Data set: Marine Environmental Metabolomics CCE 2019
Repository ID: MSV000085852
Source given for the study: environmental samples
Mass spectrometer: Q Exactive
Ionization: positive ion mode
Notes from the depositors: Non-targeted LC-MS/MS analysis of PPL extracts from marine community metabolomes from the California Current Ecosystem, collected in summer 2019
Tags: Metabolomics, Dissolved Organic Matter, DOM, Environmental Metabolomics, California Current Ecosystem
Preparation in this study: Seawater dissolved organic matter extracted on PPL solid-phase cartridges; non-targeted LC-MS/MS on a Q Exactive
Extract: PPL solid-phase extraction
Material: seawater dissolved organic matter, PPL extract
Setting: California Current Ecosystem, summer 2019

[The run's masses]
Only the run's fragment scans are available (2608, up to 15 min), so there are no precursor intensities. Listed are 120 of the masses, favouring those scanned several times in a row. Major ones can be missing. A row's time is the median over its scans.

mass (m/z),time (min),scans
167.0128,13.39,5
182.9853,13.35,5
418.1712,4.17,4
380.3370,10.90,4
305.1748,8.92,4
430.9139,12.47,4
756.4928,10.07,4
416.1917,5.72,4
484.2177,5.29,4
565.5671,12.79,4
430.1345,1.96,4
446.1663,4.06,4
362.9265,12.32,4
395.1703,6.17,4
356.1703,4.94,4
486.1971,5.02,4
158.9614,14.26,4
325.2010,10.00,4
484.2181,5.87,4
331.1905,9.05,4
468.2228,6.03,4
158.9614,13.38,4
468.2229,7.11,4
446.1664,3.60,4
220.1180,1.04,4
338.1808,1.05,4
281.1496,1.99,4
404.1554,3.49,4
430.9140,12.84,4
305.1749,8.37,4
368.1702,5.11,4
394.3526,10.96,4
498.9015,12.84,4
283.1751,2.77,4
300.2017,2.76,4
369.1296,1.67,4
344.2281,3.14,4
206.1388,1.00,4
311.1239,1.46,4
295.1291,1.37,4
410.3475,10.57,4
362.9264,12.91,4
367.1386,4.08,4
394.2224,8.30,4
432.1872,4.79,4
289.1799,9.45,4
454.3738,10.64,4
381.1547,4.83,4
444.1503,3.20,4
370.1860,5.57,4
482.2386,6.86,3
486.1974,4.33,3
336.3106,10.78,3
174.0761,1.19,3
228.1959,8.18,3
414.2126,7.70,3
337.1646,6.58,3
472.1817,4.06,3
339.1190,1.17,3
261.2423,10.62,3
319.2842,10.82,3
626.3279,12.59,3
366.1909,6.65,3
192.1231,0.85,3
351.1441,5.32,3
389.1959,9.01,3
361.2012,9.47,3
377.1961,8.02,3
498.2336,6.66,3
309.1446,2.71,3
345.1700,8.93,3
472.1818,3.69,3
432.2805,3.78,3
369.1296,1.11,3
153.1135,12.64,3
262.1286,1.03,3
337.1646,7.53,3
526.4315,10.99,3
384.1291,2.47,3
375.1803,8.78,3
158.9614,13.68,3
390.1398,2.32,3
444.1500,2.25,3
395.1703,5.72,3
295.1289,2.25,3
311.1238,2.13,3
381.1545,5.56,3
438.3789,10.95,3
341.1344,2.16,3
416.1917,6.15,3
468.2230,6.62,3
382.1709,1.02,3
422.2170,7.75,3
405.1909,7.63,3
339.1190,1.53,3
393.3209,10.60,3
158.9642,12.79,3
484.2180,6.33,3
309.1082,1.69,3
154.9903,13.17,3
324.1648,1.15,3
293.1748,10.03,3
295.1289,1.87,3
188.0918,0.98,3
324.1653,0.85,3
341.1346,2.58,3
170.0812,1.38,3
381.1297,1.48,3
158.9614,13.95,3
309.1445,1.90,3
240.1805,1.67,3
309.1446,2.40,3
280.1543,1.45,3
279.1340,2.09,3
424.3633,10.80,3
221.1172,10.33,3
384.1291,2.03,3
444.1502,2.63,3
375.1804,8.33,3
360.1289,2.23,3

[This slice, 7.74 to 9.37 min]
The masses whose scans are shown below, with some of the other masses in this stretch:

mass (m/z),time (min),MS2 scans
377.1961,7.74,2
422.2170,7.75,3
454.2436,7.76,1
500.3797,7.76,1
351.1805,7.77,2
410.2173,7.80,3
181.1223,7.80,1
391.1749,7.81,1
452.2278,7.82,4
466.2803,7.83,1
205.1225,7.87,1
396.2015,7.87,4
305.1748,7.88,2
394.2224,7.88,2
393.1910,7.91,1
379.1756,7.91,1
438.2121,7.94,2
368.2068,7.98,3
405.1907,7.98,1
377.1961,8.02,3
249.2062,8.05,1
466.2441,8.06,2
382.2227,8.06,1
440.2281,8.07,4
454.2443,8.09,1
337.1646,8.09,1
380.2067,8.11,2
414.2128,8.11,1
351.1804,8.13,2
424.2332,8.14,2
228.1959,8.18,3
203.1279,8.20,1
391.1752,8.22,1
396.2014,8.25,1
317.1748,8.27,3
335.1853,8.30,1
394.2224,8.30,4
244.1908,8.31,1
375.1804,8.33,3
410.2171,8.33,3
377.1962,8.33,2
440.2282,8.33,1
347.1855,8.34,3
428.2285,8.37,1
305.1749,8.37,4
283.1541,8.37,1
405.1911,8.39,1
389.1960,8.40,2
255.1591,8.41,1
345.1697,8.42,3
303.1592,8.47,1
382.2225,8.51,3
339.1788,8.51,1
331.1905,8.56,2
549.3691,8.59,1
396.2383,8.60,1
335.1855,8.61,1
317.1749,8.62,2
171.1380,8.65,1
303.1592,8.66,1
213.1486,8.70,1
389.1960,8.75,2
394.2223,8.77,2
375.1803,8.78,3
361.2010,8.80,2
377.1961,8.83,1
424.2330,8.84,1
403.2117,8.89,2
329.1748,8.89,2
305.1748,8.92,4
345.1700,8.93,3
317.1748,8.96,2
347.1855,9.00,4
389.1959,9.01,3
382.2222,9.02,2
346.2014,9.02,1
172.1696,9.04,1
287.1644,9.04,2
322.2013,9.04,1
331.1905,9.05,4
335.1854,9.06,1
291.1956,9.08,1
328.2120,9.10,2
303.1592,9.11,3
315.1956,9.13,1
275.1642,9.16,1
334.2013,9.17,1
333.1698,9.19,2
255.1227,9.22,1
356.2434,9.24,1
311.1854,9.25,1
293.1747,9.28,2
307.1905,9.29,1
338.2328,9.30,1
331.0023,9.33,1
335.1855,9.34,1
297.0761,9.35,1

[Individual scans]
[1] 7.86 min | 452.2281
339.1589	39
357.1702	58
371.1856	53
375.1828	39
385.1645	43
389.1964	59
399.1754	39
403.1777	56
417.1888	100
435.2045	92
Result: Ion C23H34NO8+, likely [M+NH4]+ of C23H30O8; structure open. Confidence 0.96.
Peaks:
403.1777 C22H27O7+
389.1964 C22H29O6+
375.1828 C21H27O6+
357.1702 C21H25O5+

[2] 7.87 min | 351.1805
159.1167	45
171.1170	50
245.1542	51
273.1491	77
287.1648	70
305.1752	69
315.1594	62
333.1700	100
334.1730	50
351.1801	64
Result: Ion C19H27O6+, likely [M+H]+ of C19H26O6; structure open. Confidence 0.89.
Peaks:
351.1801 C19H27O6+ (precursor)
315.1594 C19H23O4+
305.1752 C18H25O4+
287.1648 C18H23O3+
273.1491 C17H21O3+
245.1542 C16H21O2+
171.1170 C13H15+
159.1167 C12H15+

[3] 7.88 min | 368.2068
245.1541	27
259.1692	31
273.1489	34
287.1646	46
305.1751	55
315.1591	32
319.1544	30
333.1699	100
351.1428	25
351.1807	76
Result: Ion C19H30NO6+, likely [M+NH4]+ of C19H26O6; structure open. Confidence 0.96.
Peaks:
351.1807 C19H27O6+
319.1544 C18H23O5+
305.1751 C18H25O4+
287.1646 C18H23O3+
273.1489 C17H21O3+
245.1541 C16H21O2+

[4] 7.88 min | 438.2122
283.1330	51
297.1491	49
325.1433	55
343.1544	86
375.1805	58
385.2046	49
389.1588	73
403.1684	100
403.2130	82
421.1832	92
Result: The ion is C22H32NO8+.

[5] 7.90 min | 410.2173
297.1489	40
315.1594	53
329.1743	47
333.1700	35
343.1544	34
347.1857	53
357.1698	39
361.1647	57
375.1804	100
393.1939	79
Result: Ion C21H32NO7+, likely [M+NH4]+ of C21H28O7; structure open.

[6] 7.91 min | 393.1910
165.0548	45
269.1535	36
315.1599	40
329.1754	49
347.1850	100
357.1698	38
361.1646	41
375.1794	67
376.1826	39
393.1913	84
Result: Ion C21H29O7+, likely [M+H]+ of C21H28O7; structure open. Confidence 0.73.
Peaks:
393.1913 C21H29O7+ (precursor)
329.1754 C20H25O4+
315.1599 C19H23O4+
165.0548 C9H9O3+

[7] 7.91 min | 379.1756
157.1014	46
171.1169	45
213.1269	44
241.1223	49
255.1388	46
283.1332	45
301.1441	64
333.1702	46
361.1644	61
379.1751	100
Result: Ion C20H27O7+, likely [M+H]+ of C20H26O7; structure open. Confidence 0.89.
Peaks:
379.1751 C20H27O7+ (precursor)
333.1702 C19H25O5+
301.1441 C18H21O4+
283.1332 C18H19O3+
255.1388 C17H19O2+
241.1223 C16H17O2+
171.1169 C13H15+
157.1014 C12H13+

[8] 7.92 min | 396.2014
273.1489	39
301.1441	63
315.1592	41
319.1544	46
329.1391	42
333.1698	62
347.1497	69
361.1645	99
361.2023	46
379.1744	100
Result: Ion C20H30NO7+, likely [M+NH4]+ of C20H26O7; structure open. Confidence 0.96.
Peaks:
347.1497 C19H23O6+
329.1391 C19H21O5+
319.1544 C18H23O5+
301.1441 C18H21O4+
273.1489 C17H21O3+

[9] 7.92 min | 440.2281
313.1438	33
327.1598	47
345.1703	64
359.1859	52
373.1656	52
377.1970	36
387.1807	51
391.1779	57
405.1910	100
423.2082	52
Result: Ion C22H34NO8+, likely [M+NH4]+ of C22H30O8; structure open. Confidence 0.97.
Peaks:
387.1807 C22H27O6+
377.1970 C21H29O6+
373.1656 C21H25O6+
359.1859 C21H27O5+
345.1703 C20H25O5+
327.1598 C20H23O4+
313.1438 C19H21O4+

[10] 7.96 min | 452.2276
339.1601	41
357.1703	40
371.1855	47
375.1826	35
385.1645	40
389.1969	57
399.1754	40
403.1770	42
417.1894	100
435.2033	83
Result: Ion C23H34NO8+, likely [M+NH4]+ of C23H30O8; structure open. Confidence 0.93.
Peaks:
435.2033 C23H31O8+
403.1770 C22H27O7+
389.1969 C22H29O6+
375.1826 C21H27O6+
357.1703 C21H25O5+
339.1601 C21H23O4+

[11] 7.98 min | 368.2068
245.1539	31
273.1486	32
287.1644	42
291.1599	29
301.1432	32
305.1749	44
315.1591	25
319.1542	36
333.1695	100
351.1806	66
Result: Ion C19H30NO6+, likely [M+NH4]+ of C19H26O6; structure open.

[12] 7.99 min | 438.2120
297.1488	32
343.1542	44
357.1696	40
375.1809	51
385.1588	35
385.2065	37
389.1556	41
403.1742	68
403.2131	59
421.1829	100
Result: The ion is C22H32NO8+. A better scan would help confirm this.

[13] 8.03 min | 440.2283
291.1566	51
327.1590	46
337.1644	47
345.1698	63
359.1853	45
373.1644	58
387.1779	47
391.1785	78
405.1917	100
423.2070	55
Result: Ion C22H34NO8+, likely [M+NH4]+ of C22H30O8; structure open.

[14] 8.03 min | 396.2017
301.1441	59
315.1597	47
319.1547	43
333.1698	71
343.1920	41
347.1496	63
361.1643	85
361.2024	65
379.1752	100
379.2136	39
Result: Ion C20H30NO7+, likely [M+NH4]+ of C20H26O7; structure open. Confidence 0.96.
Peaks:
347.1496 C19H23O6+
319.1547 C18H23O5+
315.1597 C19H23O4+
301.1441 C18H21O4+

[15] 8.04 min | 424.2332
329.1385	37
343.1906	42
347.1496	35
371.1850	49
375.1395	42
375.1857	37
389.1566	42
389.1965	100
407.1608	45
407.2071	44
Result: Ion C22H34NO7+, likely [M+NH4]+ of C22H30O7; structure open.

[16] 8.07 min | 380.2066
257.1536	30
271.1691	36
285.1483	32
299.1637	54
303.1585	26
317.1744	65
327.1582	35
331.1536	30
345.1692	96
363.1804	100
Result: Ion C20H30NO6+, likely [M+NH4]+ of C20H26O6; structure open.

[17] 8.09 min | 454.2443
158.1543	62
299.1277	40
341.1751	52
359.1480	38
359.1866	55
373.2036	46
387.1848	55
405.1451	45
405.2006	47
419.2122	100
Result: The ion is C23H36NO8+. Confidence 1.00.
Peaks:
373.2036 C22H29O5+
359.1866 C21H27O5+
341.1751 C21H25O4+
158.1543 C9H20NO+

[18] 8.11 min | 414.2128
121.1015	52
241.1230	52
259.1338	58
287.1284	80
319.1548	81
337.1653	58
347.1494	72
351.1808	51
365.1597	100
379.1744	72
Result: The ion is C20H32NO8+. Confidence 1.00.
Peaks:
351.1808 C19H27O6+
347.1494 C19H23O6+
337.1653 C18H25O6+
319.1548 C18H23O5+
287.1284 C17H19O4+
121.1015 C9H13+

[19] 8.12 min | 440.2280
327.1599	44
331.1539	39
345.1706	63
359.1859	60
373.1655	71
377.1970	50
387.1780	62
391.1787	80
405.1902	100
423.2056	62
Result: Ion C22H34NO8+, likely [M+NH4]+ of C22H30O8; structure open. Confidence 0.96.
Peaks:
377.1970 C21H29O6+
373.1655 C21H25O6+
359.1859 C21H27O5+
345.1706 C20H25O5+
327.1599 C20H23O4+

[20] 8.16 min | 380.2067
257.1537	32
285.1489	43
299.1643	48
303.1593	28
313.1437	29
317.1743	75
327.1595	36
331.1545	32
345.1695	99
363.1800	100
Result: Ion C20H30NO6+, likely [M+NH4]+ of C20H26O6; structure open. Confidence 0.97.
Peaks:
331.1545 C19H23O5+
327.1595 C20H23O4+
313.1437 C19H21O4+
285.1489 C18H21O3+
257.1537 C17H21O2+

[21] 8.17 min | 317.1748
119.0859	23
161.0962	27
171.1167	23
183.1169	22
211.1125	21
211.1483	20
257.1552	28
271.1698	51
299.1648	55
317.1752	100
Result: Ion C19H25O4+, likely [M+H]+ of C19H24O4; structure open. Confidence 0.75.
Peaks:
317.1752 C19H25O4+ (precursor)
299.1648 C19H23O3+
271.1698 C18H23O2+
257.1552 C17H21O2+
211.1483 C16H19+
211.1125 C15H15O+
183.1169 C14H15+
171.1167 C13H15+
161.0962 C11H13O+
119.0859 C9H11+

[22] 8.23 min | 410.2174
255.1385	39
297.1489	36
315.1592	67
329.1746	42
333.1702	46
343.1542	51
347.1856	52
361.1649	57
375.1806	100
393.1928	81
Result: Ion C21H32NO7+, likely [M+NH4]+ of C21H28O7; structure open.

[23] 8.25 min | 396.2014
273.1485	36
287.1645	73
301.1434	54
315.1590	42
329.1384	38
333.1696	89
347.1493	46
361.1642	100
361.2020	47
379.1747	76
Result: Ion C20H30NO7+, likely [M+NH4]+ of C20H26O7; structure open.

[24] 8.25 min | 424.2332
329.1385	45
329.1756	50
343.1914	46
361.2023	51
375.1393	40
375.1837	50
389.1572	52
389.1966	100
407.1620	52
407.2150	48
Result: Ion C22H34NO7+, likely [M+NH4]+ of C22H30O7; structure open. A better scan would help confirm this. Confidence 0.91.
Peaks:
389.1966 C22H29O6+
361.2023 C21H29O5+
343.1914 C21H27O4+
329.1756 C20H25O4+

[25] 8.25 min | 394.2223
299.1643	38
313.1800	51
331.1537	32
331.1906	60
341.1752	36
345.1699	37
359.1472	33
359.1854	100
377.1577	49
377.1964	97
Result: Ion C21H32NO6+, likely [M+NH4]+ of C21H28O6; structure open.

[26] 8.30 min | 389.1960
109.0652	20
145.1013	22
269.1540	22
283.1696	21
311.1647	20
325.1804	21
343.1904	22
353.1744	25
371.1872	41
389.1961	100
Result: Ion C22H29O6+, likely [M+H]+ of C22H28O6; structure open. Confidence 0.84.
Peaks:
389.1961 C22H29O6+ (precursor)
371.1872 C22H27O5+
325.1804 C21H25O3+
311.1647 C20H23O3+
283.1696 C19H23O2+
269.1540 C18H21O2+
145.1013 C11H13+
109.0652 C7H9O+

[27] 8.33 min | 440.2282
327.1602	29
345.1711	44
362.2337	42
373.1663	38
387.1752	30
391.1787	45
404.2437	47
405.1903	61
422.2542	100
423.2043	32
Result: The ion is C22H34NO8+. Confidence 1.00.
Peaks:
373.1663 C21H25O6+
362.2337 C21H32NO4+
345.1711 C20H25O5+
327.1602 C20H23O4+

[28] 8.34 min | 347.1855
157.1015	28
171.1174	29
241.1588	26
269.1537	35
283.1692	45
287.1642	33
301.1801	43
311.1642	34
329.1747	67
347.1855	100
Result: The ion is C20H27O5+. Confidence 1.00.
Peaks:
347.1855 C20H27O5+ (precursor)
301.1801 C19H25O3+
269.1537 C18H21O2+
241.1588 C17H21O+
171.1174 C13H15+
157.1015 C12H13+

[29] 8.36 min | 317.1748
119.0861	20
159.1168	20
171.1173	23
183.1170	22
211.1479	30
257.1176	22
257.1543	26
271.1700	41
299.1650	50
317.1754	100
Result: Ion C19H25O4+, likely [M+H]+ of C19H24O4; structure open. Confidence 0.75.
Peaks:
317.1754 C19H25O4+ (precursor)
299.1650 C19H23O3+
271.1700 C18H23O2+
257.1543 C17H21O2+
257.1176 C16H17O3+
183.1170 C14H15+
171.1173 C13H15+
159.1168 C12H15+
119.0861 C9H11+

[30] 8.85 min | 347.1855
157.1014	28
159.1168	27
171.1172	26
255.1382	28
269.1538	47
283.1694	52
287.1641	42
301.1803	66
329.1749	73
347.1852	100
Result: The ion is C20H27O5+. Confidence 1.00.
Peaks:
347.1852 C20H27O5+ (precursor)
301.1803 C19H25O3+
283.1694 C19H23O2+
269.1538 C18H21O2+
255.1382 C17H19O2+
171.1172 C13H15+
159.1168 C12H15+
157.1014 C12H13+

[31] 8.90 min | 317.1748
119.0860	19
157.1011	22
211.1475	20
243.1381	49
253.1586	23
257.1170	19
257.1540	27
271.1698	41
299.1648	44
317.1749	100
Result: Ion C19H25O4+, likely [M+H]+ of C19H24O4; structure open. Confidence 0.75.
Peaks:
317.1749 C19H25O4+ (precursor)
299.1648 C19H23O3+
271.1698 C18H23O2+
257.1540 C17H21O2+
243.1381 C16H19O2+
157.1011 C12H13+
119.0860 C9H11+

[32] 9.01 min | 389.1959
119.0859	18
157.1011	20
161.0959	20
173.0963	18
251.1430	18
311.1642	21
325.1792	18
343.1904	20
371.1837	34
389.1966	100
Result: Ion C22H29O6+, likely [M+H]+ of C22H28O6; structure open. Confidence 0.84.
Peaks:
389.1966 C22H29O6+ (precursor)
173.0963 C12H13O+
161.0959 C11H13O+
157.1011 C12H13+
119.0859 C9H11+

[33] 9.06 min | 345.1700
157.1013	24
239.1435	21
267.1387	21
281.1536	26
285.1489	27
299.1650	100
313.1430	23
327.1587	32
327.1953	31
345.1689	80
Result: Mass differences fit CH2O2 to 299.1650, C2H4O2 to 285.1489.

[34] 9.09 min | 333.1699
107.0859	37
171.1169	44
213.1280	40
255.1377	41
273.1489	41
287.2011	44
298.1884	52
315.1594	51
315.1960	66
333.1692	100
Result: The ion is C19H25O5+. Confidence 1.00.
Peaks:
333.1692 C19H25O5+ (precursor)
315.1594 C19H23O4+
273.1489 C17H21O3+
213.1280 C15H17O+
171.1169 C13H15+
107.0859 C8H11+

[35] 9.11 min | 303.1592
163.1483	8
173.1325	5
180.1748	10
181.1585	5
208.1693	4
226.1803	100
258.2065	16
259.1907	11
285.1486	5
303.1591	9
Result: The ion is C18H23O4+. A better scan would help confirm this. Much of the strong signal is not assigned to this ion.

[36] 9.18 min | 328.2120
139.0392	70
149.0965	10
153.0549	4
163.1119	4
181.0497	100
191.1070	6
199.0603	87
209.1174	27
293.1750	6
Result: Ion C17H30NO5+, likely [M+NH4]+ of C17H26O5; structure open. Confidence 0.86.
Peaks:
293.1750 C17H25O4+
209.1174 C12H17O3+
199.0603 C9H11O5+
163.1119 C11H15O+
153.0549 C8H9O3+
149.0965 C10H13O+
139.0392 C7H7O3+

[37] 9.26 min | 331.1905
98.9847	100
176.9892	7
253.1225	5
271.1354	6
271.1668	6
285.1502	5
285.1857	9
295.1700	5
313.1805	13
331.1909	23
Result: The ion is C20H27O4+. Much of the strong signal is not assigned to this ion.

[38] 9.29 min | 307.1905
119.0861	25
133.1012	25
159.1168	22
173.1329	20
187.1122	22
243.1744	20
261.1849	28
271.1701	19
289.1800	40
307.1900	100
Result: The ion is C18H27O4+. Confidence 1.00.
Peaks:
307.1900 C18H27O4+ (precursor)
271.1701 C18H23O2+
243.1744 C17H23O+
187.1122 C13H15O+
173.1329 C13H17+
159.1168 C12H15+
133.1012 C10H13+
119.0861 C9H11+

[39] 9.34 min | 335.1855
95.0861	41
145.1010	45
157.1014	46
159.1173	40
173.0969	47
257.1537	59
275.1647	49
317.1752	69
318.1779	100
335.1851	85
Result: The ion is C19H27O5+. Confidence 1.00.
Peaks:
335.1851 C19H27O5+ (precursor)
317.1752 C19H25O4+
275.1647 C17H23O3+
257.1537 C17H21O2+
173.0969 C12H13O+
159.1173 C12H15+
157.1014 C12H13+
145.1010 C11H13+
95.0861 C7H11+

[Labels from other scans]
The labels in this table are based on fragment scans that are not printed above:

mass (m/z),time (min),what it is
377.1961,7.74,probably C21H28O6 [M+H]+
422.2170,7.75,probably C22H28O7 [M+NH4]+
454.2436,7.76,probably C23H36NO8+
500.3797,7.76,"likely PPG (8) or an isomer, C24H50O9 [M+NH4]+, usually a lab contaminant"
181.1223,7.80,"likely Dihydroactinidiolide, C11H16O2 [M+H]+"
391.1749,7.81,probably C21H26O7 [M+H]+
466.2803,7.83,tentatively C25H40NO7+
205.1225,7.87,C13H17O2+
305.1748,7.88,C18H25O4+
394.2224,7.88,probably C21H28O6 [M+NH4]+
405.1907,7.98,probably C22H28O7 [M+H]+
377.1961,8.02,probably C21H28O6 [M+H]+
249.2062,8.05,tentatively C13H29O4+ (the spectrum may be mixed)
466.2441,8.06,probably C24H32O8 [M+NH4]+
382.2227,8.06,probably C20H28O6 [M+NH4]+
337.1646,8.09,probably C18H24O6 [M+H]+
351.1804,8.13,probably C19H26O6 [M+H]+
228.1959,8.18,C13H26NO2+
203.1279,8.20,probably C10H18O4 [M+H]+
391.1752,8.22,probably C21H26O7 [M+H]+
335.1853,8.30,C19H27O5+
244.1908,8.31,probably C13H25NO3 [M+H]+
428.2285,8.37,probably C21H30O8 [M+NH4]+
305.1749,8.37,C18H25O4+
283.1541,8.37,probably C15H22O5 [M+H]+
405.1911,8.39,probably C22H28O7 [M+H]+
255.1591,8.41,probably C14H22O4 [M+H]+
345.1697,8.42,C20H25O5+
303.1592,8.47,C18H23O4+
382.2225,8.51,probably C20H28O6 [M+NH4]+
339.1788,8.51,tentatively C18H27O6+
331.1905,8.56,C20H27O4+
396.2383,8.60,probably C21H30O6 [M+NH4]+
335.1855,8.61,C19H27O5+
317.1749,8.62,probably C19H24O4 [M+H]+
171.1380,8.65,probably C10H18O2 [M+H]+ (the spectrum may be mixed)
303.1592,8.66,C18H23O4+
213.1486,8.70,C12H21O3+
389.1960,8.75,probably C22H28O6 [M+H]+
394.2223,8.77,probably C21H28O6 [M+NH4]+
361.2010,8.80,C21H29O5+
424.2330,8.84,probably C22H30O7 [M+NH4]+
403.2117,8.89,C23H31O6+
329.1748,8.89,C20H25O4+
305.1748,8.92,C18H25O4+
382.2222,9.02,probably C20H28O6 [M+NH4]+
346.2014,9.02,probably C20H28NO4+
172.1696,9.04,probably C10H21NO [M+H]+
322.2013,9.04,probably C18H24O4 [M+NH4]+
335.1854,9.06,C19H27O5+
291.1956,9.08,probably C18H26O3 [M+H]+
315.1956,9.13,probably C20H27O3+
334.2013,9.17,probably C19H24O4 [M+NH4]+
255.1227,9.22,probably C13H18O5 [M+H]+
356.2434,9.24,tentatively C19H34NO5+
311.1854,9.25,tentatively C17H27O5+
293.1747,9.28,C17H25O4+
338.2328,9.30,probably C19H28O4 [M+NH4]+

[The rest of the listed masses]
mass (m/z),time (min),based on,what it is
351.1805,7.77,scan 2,probably C19H26O6 [M+H]+
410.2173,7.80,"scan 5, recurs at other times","probably C21H28O7 [M+NH4]+ (perhaps background, or a peak's tail)"
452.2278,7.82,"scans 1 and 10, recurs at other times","probably C23H30O8 [M+NH4]+ (perhaps background, or a peak's tail)"
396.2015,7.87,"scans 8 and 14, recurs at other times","probably C20H26O7 [M+NH4]+ (perhaps background, or a peak's tail)"
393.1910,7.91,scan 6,probably C21H28O7 [M+H]+
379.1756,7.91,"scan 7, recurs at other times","probably C20H26O7 [M+H]+ (perhaps background, or a peak's tail)"
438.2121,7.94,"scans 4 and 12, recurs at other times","probably C22H32NO8+ (perhaps background, or a peak's tail)"
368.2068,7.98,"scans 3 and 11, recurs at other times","probably C19H26O6 [M+NH4]+ (perhaps background, or a peak's tail)"
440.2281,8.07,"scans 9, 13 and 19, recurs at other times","probably C22H30O8 [M+NH4]+ (perhaps background, or a peak's tail)"
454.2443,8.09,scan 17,C23H36NO8+
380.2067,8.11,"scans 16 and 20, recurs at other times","probably C20H26O6 [M+NH4]+ (perhaps background, or a peak's tail)"
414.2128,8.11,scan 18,C20H32NO8+
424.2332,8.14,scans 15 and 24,probably C22H30O7 [M+NH4]+
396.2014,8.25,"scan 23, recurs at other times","probably C20H26O7 [M+NH4]+ (perhaps background, or a peak's tail)"
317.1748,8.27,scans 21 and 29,probably C19H24O4 [M+H]+
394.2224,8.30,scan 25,probably C21H28O6 [M+NH4]+
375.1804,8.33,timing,probably [M+H-2H2O]+ of the molecule that gives 428.2285 (C21H30O8)
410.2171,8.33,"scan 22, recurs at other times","probably C21H28O7 [M+NH4]+ (perhaps background, or a peak's tail)"
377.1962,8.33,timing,probably [M+H]+ of the molecule that gives 394.2224 (C21H28O6)
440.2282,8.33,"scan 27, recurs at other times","C22H34NO8+ (perhaps background, or a peak's tail)"
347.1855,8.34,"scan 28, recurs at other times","C20H27O5+ (perhaps background, or a peak's tail)"
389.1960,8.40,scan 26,probably C22H28O6 [M+H]+
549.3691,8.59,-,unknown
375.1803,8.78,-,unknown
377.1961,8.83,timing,probably [M+H]+ of the molecule that gives 394.2223 (C21H28O6)
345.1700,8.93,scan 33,unknown
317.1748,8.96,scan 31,probably C19H24O4 [M+H]+
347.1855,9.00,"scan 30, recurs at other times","C20H27O5+ (perhaps background, or a peak's tail)"
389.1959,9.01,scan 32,probably C22H28O6 [M+H]+
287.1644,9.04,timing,probably [M+H-H2O]+ of the molecule that gives 322.2013 (C18H24O4)
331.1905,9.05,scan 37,probably C20H27O4+ (the spectrum may be mixed)
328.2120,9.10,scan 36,probably C17H26O5 [M+NH4]+
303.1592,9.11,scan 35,probably C18H23O4+ (the spectrum may be mixed)
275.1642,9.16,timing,probably [M+H-2H2O]+ of the molecule that gives 328.2120 (C17H26O5)
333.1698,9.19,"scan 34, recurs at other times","C19H25O5+ (perhaps background, or a peak's tail)"
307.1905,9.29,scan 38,C18H27O4+
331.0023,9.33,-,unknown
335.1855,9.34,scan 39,C19H27O5+
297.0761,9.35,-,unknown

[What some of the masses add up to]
- At 8.30 min, 2 masses probably come from one molecule, C21H28O6: 394.2224 [M+NH4]+ and 377.1962 [M+H]+.
- At 8.37 min, 2 masses probably come from one molecule, C21H30O8: 428.2285 [M+NH4]+ and 375.1804 [M+H-2H2O]+.
- At 8.77 min, 2 masses probably come from one molecule, C21H28O6: 394.2223 [M+NH4]+ and 377.1961 [M+H]+.
- At 9.04 min, 2 masses probably come from one molecule, C18H24O4: 322.2013 [M+NH4]+ and 287.1644 [M+H-H2O]+.
- At 9.10 min, 2 masses probably come from one molecule, C17H26O5: 328.2120 [M+NH4]+ and 275.1642 [M+H-2H2O]+.